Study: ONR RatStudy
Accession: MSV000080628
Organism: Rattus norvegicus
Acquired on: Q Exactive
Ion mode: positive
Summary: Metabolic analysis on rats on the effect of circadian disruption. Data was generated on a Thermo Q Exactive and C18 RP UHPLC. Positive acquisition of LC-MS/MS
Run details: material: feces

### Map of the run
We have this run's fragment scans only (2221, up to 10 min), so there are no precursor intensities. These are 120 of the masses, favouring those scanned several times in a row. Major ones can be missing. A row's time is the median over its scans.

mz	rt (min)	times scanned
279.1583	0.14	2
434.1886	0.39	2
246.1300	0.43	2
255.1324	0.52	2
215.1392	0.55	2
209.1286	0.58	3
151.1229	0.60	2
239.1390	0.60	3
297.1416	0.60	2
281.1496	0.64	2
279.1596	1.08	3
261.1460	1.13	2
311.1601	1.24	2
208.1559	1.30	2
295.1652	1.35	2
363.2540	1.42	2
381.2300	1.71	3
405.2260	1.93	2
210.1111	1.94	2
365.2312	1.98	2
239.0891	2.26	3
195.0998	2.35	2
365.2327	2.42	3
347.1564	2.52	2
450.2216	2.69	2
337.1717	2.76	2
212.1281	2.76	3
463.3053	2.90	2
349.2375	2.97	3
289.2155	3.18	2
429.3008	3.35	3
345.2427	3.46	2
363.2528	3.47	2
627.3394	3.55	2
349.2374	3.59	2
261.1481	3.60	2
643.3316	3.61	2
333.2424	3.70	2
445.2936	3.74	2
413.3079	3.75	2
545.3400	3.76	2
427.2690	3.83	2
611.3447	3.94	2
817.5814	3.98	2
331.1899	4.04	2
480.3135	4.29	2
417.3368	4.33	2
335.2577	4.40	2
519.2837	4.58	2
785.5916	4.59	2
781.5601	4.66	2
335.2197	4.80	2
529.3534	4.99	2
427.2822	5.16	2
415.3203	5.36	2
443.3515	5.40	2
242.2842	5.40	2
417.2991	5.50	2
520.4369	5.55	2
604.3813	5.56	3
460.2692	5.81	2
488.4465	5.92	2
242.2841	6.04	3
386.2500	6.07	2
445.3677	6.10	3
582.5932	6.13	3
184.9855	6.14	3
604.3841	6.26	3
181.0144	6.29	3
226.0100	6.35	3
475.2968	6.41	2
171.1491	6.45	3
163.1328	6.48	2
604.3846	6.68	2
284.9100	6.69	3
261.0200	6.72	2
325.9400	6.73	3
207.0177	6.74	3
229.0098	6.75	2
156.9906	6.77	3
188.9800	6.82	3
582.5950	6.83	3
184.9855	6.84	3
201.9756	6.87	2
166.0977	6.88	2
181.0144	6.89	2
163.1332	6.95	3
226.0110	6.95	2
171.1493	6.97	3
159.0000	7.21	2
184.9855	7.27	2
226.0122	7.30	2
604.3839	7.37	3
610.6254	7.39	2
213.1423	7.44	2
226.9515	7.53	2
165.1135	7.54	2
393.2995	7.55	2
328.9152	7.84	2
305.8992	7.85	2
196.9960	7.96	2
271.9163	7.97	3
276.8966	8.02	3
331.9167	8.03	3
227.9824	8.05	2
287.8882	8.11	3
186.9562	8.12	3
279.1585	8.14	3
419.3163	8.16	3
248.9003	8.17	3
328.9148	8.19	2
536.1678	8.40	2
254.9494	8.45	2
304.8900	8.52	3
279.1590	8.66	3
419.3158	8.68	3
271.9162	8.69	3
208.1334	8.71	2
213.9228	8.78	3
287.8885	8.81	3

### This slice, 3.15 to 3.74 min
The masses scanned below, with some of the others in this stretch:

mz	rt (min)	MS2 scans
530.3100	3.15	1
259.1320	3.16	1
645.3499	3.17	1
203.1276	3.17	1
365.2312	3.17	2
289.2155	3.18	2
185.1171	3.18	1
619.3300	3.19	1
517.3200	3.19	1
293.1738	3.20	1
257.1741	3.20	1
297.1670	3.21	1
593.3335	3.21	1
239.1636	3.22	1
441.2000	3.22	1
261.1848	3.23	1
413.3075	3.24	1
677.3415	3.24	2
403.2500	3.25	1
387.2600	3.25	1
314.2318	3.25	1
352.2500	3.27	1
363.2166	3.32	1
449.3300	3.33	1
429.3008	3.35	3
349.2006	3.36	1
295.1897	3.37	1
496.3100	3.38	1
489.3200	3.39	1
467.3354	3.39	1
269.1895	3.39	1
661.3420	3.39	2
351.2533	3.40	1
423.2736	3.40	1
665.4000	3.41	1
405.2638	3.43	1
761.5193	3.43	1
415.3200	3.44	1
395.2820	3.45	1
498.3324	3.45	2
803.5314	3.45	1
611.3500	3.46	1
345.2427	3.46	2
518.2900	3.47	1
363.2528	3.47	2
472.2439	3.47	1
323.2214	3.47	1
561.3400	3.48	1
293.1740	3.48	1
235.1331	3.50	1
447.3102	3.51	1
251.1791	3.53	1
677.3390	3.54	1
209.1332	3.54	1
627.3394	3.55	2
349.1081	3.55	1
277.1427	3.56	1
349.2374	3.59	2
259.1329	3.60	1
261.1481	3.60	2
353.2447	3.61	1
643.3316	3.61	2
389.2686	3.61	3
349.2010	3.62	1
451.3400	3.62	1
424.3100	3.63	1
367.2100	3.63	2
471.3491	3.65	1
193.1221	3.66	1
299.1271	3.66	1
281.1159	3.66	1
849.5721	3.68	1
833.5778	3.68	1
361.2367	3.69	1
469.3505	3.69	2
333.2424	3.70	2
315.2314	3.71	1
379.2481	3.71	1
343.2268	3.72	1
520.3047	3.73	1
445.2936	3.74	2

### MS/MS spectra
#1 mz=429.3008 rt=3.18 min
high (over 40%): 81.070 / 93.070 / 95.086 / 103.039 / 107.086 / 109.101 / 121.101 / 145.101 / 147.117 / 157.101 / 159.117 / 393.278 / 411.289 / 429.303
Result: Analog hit: Gitoxigenin | CC12CCC(O)CC1CCC1C2CCC2(C)C(C3=CC(=O)OC3)C(O)CC12O | [M+H-H2O]+ | delta +56.0626 | +C4H8. That gives C27H41O4+. Treat the relationship as a lead only.
Annotated peaks:
81.070 C6H9+
93.070 C7H9+
95.086 C7H11+
107.086 C8H11+
109.101 C8H13+
145.101 C11H13+
147.117 C11H15+
157.101 C12H13+
159.117 C12H15+
393.278 C27H37O2+
411.289 C27H39O3+
429.303 C27H41O4+ precursor

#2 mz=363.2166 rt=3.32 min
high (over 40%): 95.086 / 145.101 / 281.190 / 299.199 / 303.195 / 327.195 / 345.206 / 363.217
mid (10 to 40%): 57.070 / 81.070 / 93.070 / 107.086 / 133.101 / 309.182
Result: Tentative composition C21H31O5+.
Annotated peaks:
57.070 C4H9+
81.070 C6H9+
93.070 C7H9+
95.086 C7H11+
107.086 C8H11+
133.101 C10H13+
145.101 C11H13+
281.190 C20H25O+
299.199 C20H27O2+
303.195 C19H27O3+
327.195 C21H27O3+
345.206 C21H29O4+
363.217 C21H31O5+ precursor

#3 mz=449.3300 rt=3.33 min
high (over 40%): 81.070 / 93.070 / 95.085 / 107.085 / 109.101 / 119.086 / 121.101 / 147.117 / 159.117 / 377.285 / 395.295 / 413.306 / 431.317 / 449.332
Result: Ion formula C27H45O5+; adduct and structure open. Class: Steroids and steroid derivatives.
Annotated peaks:
81.070 C6H9+
93.070 C7H9+
95.085 C7H11+
107.085 C8H11+
109.101 C8H13+
119.086 C9H11+
147.117 C11H15+
159.117 C12H15+
377.285 C27H37O+
395.295 C27H39O2+
413.306 C27H41O3+
431.317 C27H43O4+

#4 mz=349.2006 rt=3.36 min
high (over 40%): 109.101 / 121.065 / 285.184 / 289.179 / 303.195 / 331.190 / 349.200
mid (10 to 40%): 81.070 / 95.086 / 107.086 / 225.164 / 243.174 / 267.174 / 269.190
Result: Ion formula C20H29O5+; adduct and structure open.
Annotated peaks:
81.070 C6H9+
95.086 C7H11+
107.086 C8H11+
109.101 C8H13+
121.065 C8H9O+
225.164 C17H21+
243.174 C17H23O+
267.174 C19H23O+
269.190 C19H25O+
285.184 C19H25O2+
289.179 C18H25O3+
303.195 C19H27O3+
331.190 C20H27O4+
349.200 C20H29O5+ precursor

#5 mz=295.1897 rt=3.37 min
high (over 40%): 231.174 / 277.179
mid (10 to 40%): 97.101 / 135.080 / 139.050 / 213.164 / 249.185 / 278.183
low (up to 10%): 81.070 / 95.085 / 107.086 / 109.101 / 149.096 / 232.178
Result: Ion C17H27O4+, likely [M+H]+ of C17H26O4; structure open.
Annotated peaks:
81.070 C6H9+
95.085 C7H11+
97.101 C7H13+
107.086 C8H11+
109.101 C8H13+
135.080 C9H11O+
149.096 C10H13O+
213.164 C16H21+
231.174 C16H23O+
249.185 C16H25O2+
277.179 C17H25O3+

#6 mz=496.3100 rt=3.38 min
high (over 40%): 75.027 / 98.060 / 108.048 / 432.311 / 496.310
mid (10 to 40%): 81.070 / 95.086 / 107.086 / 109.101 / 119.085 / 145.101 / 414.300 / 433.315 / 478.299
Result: Tentative composition C27H46NO5S+. This scan alone may not settle the call.
Annotated peaks:
75.027 C3H7S+
81.070 C6H9+
95.086 C7H11+
98.060 C5H8NO+
107.086 C8H11+
108.048 C3H10NOS+
109.101 C8H13+
119.085 C9H11+
145.101 C11H13+
414.300 C26H40NO3+
432.311 C26H42NO4+
478.299 C27H44NO4S+
496.310 C27H46NO5S+ precursor

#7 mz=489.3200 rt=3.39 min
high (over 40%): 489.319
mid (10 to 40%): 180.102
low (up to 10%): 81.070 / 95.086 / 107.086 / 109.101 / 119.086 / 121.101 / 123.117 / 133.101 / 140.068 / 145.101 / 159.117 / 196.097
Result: Ion C27H46NaO6+, likely [M+Na]+ of C27H46O6; structure open.
Annotated peaks:
81.070 C6H9+
95.086 C7H11+
107.086 C8H11+
109.101 C8H13+
119.086 C9H11+
123.117 C9H15+
133.101 C10H13+
145.101 C11H13+
159.117 C12H15+
489.319 C27H46NaO6+ precursor

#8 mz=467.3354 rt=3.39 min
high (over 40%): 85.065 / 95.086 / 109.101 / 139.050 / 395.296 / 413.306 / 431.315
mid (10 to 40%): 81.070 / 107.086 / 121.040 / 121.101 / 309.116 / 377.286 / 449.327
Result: Comes out with scan 7, and the two masses fit one molecule, C27H46O6, as [M+Na]+ there and [M+H]+ here. So this ion is probably C27H47O6+.
Annotated peaks:
81.070 C6H9+
85.065 C5H9O+
95.086 C7H11+
107.086 C8H11+
109.101 C8H13+
377.286 C27H37O+
395.296 C27H39O2+
413.306 C27H41O3+
431.315 C27H43O4+
449.327 C27H45O5+

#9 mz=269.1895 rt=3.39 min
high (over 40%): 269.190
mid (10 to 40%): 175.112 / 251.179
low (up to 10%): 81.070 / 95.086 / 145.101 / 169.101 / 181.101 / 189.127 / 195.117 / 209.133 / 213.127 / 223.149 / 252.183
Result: Ion formula C19H25O+; adduct and structure open.
Annotated peaks:
81.070 C6H9+
95.086 C7H11+
145.101 C11H13+
169.101 C13H13+
175.112 C12H15O+
181.101 C14H13+
189.127 C13H17O+
195.117 C15H15+
209.133 C16H17+
213.127 C15H17O+
223.149 C17H19+
251.179 C19H23+
269.190 C19H25O+ precursor

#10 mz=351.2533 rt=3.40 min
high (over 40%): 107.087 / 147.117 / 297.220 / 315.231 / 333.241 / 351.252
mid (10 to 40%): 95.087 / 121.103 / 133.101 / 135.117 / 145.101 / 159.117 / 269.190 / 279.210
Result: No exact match. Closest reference: aphidicolin, CC1(CO)C(O)CCC2(C)C1CCC1CC3CC12CCC3(O)CO ([M+H-H2O]+ 321.2424), shifted by +30.0106 (+CH2O). Ion formula C21H35O4+. The link is tentative.
Annotated peaks:
133.101 C10H13+
135.117 C10H15+
145.101 C11H13+
147.117 C11H15+
159.117 C12H15+
269.190 C19H25O+
297.220 C21H29O+
315.231 C21H31O2+
333.241 C21H33O3+
351.252 C21H35O4+ precursor

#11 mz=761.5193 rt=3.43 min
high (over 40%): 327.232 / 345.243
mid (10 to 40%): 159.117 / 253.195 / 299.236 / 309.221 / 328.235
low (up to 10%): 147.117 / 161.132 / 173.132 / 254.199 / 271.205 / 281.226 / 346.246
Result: Tentative composition C44H73O10+.
Annotated peaks:
147.117 C11H15+
159.117 C12H15+
161.132 C12H17+
173.132 C13H17+
253.195 C19H25+
271.205 C19H27O+
281.226 C21H29+
299.236 C21H31O+
309.221 C22H29O+
327.232 C22H31O2+
345.243 C22H33O3+

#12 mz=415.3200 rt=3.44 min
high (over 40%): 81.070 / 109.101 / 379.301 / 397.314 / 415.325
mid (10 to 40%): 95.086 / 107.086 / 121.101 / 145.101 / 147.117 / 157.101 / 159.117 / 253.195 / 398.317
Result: Small ions: 159.117 C12H15+, 157.101 C12H13+, 147.117 C11H15+, 145.101 C11H13+, 109.101 C8H13+, 107.086 C8H11+, 95.086 C7H11+, 81.070 C6H9+.

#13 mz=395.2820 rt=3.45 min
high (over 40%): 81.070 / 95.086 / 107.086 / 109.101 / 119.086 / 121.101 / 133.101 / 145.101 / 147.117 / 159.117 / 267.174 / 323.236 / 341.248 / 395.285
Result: Tentative composition C23H39O5+. This ion alone may not settle the call.
Annotated peaks:
81.070 C6H9+
95.086 C7H11+
107.086 C8H11+
109.101 C8H13+
119.086 C9H11+
133.101 C10H13+
145.101 C11H13+
147.117 C11H15+
159.117 C12H15+
323.236 C23H31O+
341.248 C23H33O2+

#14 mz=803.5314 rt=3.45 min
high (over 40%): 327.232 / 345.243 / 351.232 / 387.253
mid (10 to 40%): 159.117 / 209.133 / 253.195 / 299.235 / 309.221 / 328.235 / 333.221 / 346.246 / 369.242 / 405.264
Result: Small ions: 159.117 C12H15+.

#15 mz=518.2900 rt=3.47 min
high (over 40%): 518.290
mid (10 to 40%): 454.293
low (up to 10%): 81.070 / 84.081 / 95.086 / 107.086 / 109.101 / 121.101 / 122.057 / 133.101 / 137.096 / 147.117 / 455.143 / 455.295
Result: Small ions: 147.117 C11H15+, 133.101 C10H13+, 109.101 C8H13+, 107.086 C8H11+, 95.086 C7H11+, 84.081 C5H10N+, 81.070 C6H9+. Formula candidates: C32H40NO5+, score 0.30.

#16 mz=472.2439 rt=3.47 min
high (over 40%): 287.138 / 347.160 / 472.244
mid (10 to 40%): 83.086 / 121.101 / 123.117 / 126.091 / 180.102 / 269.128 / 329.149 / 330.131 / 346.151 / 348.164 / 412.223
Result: Tentative composition C25H34N3O6+.
Annotated peaks:
83.086 C6H11+
123.117 C9H15+
126.091 C7H12NO+
180.102 C10H14NO2+
269.128 C16H17N2O2+
287.138 C16H19N2O3+
329.149 C18H21N2O4+
346.151 C18H22N2O5+•
347.160 C18H23N2O5+
412.223 C23H30N3O4+
472.244 C25H34N3O6+ precursor

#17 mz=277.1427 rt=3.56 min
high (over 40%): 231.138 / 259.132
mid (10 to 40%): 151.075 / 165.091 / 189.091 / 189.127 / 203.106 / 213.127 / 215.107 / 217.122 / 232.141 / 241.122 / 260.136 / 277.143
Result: Ion C16H21O4+, likely [M+H]+ of C16H20O4; structure open.
Annotated peaks:
151.075 C9H11O2+
165.091 C10H13O2+
189.091 C12H13O2+
189.127 C13H17O+
203.106 C13H15O2+
213.127 C15H17O+
215.107 C14H15O2+
217.122 C14H17O2+
231.138 C15H19O2+
241.122 C16H17O2+
259.132 C16H19O3+
277.143 C16H21O4+ precursor
Candidates, with the chance of each:
CC1=C(C)C(=O)C(CCC2(C)CCC(=O)O2)=C(C)C1=O as [M+H]+, p=21%
CC(=CCC1=C(C)C(=O)C(C)=C(C)C1=O)CCC(=O)O as [M+H]+, p=16%
Tocopheronic acid, CC1=C(C)C(=O)C(CCC(C)(O)CCC(=O)O)=C(C)C1=O as [M+H-H2O]+, p=7%
not listed, p=56%

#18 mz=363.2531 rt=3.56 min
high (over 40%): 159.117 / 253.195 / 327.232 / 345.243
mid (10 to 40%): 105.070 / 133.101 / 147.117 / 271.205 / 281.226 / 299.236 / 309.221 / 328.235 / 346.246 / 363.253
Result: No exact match. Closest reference: Digitoxigenin, CC12CCC(O)CC1CCC1C2CCC2(C)C(C3=CC(=O)OC3)CCC12O ([M+H]+ 375.2530), shifted by -12.0000 (-C). That gives C22H34O4 ([M+H]+). Treat the relationship as a lead only.
Annotated peaks:
105.070 C8H9+
133.101 C10H13+
147.117 C11H15+
159.117 C12H15+
281.226 C21H29+
309.221 C22H29O+
327.232 C22H31O2+
345.243 C22H33O3+
363.253 C22H35O4+ precursor

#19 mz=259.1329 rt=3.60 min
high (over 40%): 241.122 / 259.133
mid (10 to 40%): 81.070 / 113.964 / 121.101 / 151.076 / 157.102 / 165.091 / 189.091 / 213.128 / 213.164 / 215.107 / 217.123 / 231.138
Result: Appears at about the same time as scan 17, and together they fit one molecule, C16H20O4, as [M+H]+ there and [M+H-H2O]+ here. So this ion is probably C16H19O3+.
Annotated peaks:
81.070 C6H9+
151.076 C9H11O2+
157.102 C12H13+
165.091 C10H13O2+
189.091 C12H13O2+
213.128 C15H17O+
215.107 C14H15O2+
217.123 C14H17O2+
231.138 C15H19O2+
241.122 C16H17O2+
259.133 C16H19O3+ precursor

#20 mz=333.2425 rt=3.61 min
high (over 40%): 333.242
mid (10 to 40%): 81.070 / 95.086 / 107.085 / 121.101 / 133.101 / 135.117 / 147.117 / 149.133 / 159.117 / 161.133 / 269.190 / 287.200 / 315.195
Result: Ion C21H33O3+, likely [M+H]+ of C21H32O3; structure open. Class: Steroids and steroid derivatives.
Annotated peaks:
81.070 C6H9+
95.086 C7H11+
107.085 C8H11+
133.101 C10H13+
135.117 C10H15+
147.117 C11H15+
149.133 C11H17+
159.117 C12H15+
161.133 C12H17+
269.190 C19H25O+
287.200 C19H27O2+
333.242 C21H33O3+ precursor
Candidates for C21H32O3 [M+H]+, with the chance of each:
Alfaxalone, CC(=O)C1CCC2C3CCC4CC(O)CCC4(C)C3C(=O)CC12C, p=9%
CC(=O)C1=CC(O)C2C3CCC4CC(O)CCC4(C)C3CCC12C, p=4%
not listed, p=87%

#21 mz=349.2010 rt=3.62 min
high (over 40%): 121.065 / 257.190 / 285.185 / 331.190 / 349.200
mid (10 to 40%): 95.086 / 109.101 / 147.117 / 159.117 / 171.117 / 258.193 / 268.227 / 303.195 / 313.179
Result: Ion C20H29O5+, likely [M+H]+ of C20H28O5; structure open.
Annotated peaks:
95.086 C7H11+
109.101 C8H13+
121.065 C8H9O+
147.117 C11H15+
159.117 C12H15+
171.117 C13H15+
257.190 C18H25O+
285.185 C19H25O2+
303.195 C19H27O3+
313.179 C20H25O3+
331.190 C20H27O4+
349.200 C20H29O5+ precursor

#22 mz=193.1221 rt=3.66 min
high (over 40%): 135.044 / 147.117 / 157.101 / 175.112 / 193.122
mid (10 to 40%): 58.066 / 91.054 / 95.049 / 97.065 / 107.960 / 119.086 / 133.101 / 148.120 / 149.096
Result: Ion formula C12H17O2+; adduct and structure open.
Annotated peaks:
91.054 C7H7+
95.049 C6H7O+
97.065 C6H9O+
119.086 C9H11+
133.101 C10H13+
135.044 C8H7O2+
147.117 C11H15+
149.096 C10H13O+
157.101 C12H13+
175.112 C12H15O+
193.122 C12H17O2+ precursor

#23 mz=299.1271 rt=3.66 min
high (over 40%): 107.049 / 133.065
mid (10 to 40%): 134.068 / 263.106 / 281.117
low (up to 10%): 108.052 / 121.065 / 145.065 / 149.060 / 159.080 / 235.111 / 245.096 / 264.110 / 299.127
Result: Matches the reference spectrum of Enterolactone. Formula C18H18O4, ion [M+H]+, structure O=C1OCC(Cc2cccc(O)c2)C1Cc1cccc(O)c1.
Annotated peaks:
107.049 C7H7O+
121.065 C8H9O+
133.065 C9H9O+
145.065 C10H9O+
149.060 C9H9O2+
159.080 C11H11O+
235.111 C17H15O+
245.096 C18H13O+
263.106 C18H15O2+
281.117 C18H17O3+
299.127 C18H19O4+ precursor

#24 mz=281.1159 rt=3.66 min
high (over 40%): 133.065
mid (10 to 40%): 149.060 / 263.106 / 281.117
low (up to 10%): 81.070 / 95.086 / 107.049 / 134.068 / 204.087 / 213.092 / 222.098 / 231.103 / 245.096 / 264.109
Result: Elutes with scan 23, and the two masses fit one molecule, C18H18O4, as [M+H]+ there and [M+H-H2O]+ here. So this ion is probably C18H17O3+.
Annotated peaks:
107.049 C7H7O+
133.065 C9H9O+
149.060 C9H9O2+
213.092 C14H13O2+
231.103 C14H15O3+
245.096 C18H13O+
263.106 C18H15O2+
281.117 C18H17O3+ precursor

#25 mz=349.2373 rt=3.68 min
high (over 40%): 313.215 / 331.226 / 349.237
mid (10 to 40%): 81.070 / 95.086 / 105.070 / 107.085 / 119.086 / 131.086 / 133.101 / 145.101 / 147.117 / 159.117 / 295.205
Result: Ion formula C21H33O4+; adduct and structure open.
Annotated peaks:
81.070 C6H9+
95.086 C7H11+
105.070 C8H9+
107.085 C8H11+
119.086 C9H11+
131.086 C10H11+
133.101 C10H13+
145.101 C11H13+
147.117 C11H15+
159.117 C12H15+
295.205 C21H27O+
313.215 C21H29O2+
331.226 C21H31O3+
349.237 C21H33O4+ precursor

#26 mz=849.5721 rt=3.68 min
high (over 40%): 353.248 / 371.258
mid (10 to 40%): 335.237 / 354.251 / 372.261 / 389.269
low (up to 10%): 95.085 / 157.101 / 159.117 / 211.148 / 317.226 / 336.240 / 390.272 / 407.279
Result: Ion formula C48H81O12+; adduct and structure open.
Annotated peaks:
95.085 C7H11+
157.101 C12H13+
159.117 C12H15+
211.148 C16H19+
317.226 C24H29+
335.237 C24H31O+
353.248 C24H33O2+
371.258 C24H35O3+
389.269 C24H37O4+
407.279 C24H39O5+

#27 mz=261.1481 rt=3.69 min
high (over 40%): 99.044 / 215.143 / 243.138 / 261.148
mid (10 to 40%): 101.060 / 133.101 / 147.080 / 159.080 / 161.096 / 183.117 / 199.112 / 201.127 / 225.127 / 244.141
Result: Ion formula C16H21O3+; adduct and structure open.
Annotated peaks:
99.044 C5H7O2+
101.060 C5H9O2+
133.101 C10H13+
147.080 C10H11O+
159.080 C11H11O+
161.096 C11H13O+
183.117 C14H15+
199.112 C14H15O+
201.127 C14H17O+
215.143 C15H19O+
225.127 C16H17O+
243.138 C16H19O2+
261.148 C16H21O3+ precursor

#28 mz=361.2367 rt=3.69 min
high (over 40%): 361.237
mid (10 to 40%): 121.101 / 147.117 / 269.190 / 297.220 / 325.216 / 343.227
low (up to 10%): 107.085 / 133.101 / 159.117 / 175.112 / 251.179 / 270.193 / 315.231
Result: Ion formula C22H33O4+; adduct and structure open.
Annotated peaks:
107.085 C8H11+
133.101 C10H13+
147.117 C11H15+
159.117 C12H15+
175.112 C12H15O+
251.179 C19H23+
269.190 C19H25O+
297.220 C21H29O+
315.231 C21H31O2+
325.216 C22H29O2+
343.227 C22H31O3+
361.237 C22H33O4+ precursor

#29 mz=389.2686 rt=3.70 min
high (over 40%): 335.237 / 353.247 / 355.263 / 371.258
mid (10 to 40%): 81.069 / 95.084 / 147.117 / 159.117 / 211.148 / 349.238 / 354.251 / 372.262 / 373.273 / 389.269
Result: Ion formula C24H37O4+; adduct and structure open.
Annotated peaks:
81.069 C6H9+
95.084 C7H11+
147.117 C11H15+
159.117 C12H15+
211.148 C16H19+
335.237 C24H31O+
349.238 C21H33O4+
353.247 C24H33O2+
371.258 C24H35O3+
389.269 C24H37O4+ precursor

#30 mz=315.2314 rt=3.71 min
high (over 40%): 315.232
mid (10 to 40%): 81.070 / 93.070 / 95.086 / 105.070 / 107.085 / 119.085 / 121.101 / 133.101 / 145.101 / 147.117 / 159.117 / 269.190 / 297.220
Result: Comes out with scan 20, and the two masses fit one molecule, C21H32O3, as [M+H]+ there and [M+H-H2O]+ here. That would make the ion C21H31O2+.
Annotated peaks:
81.070 C6H9+
93.070 C7H9+
95.086 C7H11+
105.070 C8H9+
107.085 C8H11+
119.085 C9H11+
133.101 C10H13+
145.101 C11H13+
147.117 C11H15+
159.117 C12H15+
269.190 C19H25O+
297.220 C21H29O+
315.232 C21H31O2+ precursor

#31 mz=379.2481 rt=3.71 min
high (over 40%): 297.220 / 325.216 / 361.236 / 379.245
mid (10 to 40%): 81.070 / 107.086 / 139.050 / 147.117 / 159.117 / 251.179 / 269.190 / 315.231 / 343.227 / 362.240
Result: Ion C22H35O5+, likely [M+H]+ of C22H34O5; structure open.
Annotated peaks:
81.070 C6H9+
107.086 C8H11+
147.117 C11H15+
159.117 C12H15+
251.179 C19H23+
269.190 C19H25O+
297.220 C21H29O+
315.231 C21H31O2+
325.216 C22H29O2+
343.227 C22H31O3+
361.236 C22H33O4+
379.245 C22H35O5+ precursor
Candidates for C22H34O5 [M+H]+, with the chance of each:
CC(C(=O)O)C1CCC2C3CC(=O)C4CC(O)C(O)CC4(C)C3CCC12C (in silico), p=6%
CC(C(=O)O)C1CCC2C3C(=O)CC4CC(O)CCC4(C)C3C(O)CC12C, p=5%
CC(C(=O)O)C1CCC2C3C(O)C(=O)C4CC(O)CCC4(C)C3CCC12C (in silico), p=3%
not listed, p=86%

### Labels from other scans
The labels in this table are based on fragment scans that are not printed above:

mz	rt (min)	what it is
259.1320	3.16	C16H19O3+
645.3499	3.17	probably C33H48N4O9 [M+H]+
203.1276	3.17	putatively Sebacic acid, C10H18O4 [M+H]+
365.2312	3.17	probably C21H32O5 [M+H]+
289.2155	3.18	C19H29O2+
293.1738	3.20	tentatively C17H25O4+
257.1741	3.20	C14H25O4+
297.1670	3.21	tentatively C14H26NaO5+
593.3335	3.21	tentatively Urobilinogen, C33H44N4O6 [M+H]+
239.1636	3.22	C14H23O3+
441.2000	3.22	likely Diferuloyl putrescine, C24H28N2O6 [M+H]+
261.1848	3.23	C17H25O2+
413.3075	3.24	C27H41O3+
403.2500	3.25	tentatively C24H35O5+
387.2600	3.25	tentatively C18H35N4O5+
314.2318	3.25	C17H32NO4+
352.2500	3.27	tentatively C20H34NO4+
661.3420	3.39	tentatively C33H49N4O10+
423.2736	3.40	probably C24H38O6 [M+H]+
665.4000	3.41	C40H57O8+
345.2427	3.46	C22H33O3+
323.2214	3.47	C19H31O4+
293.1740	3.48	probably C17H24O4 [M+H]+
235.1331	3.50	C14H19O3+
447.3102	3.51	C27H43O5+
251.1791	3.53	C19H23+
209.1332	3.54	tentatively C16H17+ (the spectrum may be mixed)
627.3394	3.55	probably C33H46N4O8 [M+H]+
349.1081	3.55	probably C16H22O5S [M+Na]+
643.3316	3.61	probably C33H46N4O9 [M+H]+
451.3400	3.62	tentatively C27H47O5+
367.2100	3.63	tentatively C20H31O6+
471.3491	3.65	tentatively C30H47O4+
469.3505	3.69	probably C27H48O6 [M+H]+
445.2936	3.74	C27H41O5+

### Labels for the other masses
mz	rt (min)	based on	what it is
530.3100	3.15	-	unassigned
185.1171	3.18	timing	probably [M+H-H2O]+ of the molecule that gives 203.1276 (putatively Sebacic acid)
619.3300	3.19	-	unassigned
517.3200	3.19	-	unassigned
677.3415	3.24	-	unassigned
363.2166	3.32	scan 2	tentatively C21H31O5+
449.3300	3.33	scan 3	C27H45O5+
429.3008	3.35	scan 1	C27H41O4+
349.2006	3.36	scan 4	C20H29O5+
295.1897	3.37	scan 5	probably C17H26O4 [M+H]+
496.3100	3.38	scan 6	tentatively C27H46NO5S+
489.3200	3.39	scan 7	probably C27H46O6 [M+Na]+
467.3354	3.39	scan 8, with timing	probably [M+H]+ of the molecule that gives 489.3200 (C27H46O6)
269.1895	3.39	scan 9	C19H25O+
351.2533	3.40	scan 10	C21H35O4+
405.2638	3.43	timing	probably [M+H-H2O]+ of the molecule that gives 423.2736 (C24H38O6)
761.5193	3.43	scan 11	tentatively C44H73O10+
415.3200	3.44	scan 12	unassigned
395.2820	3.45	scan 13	tentatively C23H39O5+
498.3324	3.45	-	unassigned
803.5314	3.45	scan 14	unassigned
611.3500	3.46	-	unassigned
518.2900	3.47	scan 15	unassigned
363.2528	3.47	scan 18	probably C22H34O4 [M+H]+
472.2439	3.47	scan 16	tentatively C25H34N3O6+
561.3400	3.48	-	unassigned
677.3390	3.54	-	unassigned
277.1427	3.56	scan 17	probably C16H20O4 [M+H]+
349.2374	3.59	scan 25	C21H33O4+
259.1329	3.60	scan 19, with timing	probably [M+H-H2O]+ of the molecule that gives 277.1427 (C16H20O4)
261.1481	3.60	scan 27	C16H21O3+
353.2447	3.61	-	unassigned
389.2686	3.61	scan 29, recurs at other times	C24H37O4+ (perhaps background, or a peak's tail)
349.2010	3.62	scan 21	probably C20H28O5 [M+H]+
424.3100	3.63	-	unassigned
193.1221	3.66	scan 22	C12H17O2+
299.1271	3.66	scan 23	putatively Enterolactone, C18H18O4 [M+H]+
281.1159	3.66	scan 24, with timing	probably [M+H-H2O]+ of the molecule that gives 299.1271 (putatively Enterolactone)
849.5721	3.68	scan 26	C48H81O12+
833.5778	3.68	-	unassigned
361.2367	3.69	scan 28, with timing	probably [M+H-H2O]+ of the molecule that gives 379.2481 (C22H34O5)
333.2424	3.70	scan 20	probably C21H32O3 [M+H]+
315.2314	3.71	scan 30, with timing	probably [M+H-H2O]+ of the molecule that gives 333.2424 (C21H32O3)
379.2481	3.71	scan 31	probably C22H34O5 [M+H]+
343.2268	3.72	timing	probably [M+H-2H2O]+ of the molecule that gives 379.2481 (C22H34O5)
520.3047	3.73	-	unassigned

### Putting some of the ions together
- At 3.17 min, 2 masses probably come from one molecule, putatively Sebacic acid (C10H18O4): 203.1276 [M+H]+ and 185.1171 [M+H-H2O]+.
- At 3.39 min, 2 masses probably come from one molecule, C27H46O6: 489.3200 [M+Na]+ and 467.3354 [M+H]+.
- At 3.40 min, 2 masses probably come from one molecule, C24H38O6: 423.2736 [M+H]+ and 405.2638 [M+H-H2O]+.
- At 3.56 min, 2 masses probably come from one molecule, C16H20O4: 277.1427 [M+H]+ and 259.1329 [M+H-H2O]+.
- At 3.66 min, 2 masses probably come from one molecule, putatively Enterolactone (C18H18O4): 299.1271 [M+H]+ and 281.1159 [M+H-H2O]+.
- At 3.70 min, 2 masses probably come from one molecule, C21H32O3: 333.2424 [M+H]+ and 315.2314 [M+H-H2O]+.
- At 3.71 min, 3 masses probably come from one molecule, C22H34O5: 379.2481 [M+H]+, 361.2367 [M+H-H2O]+ and 343.2268 [M+H-2H2O]+.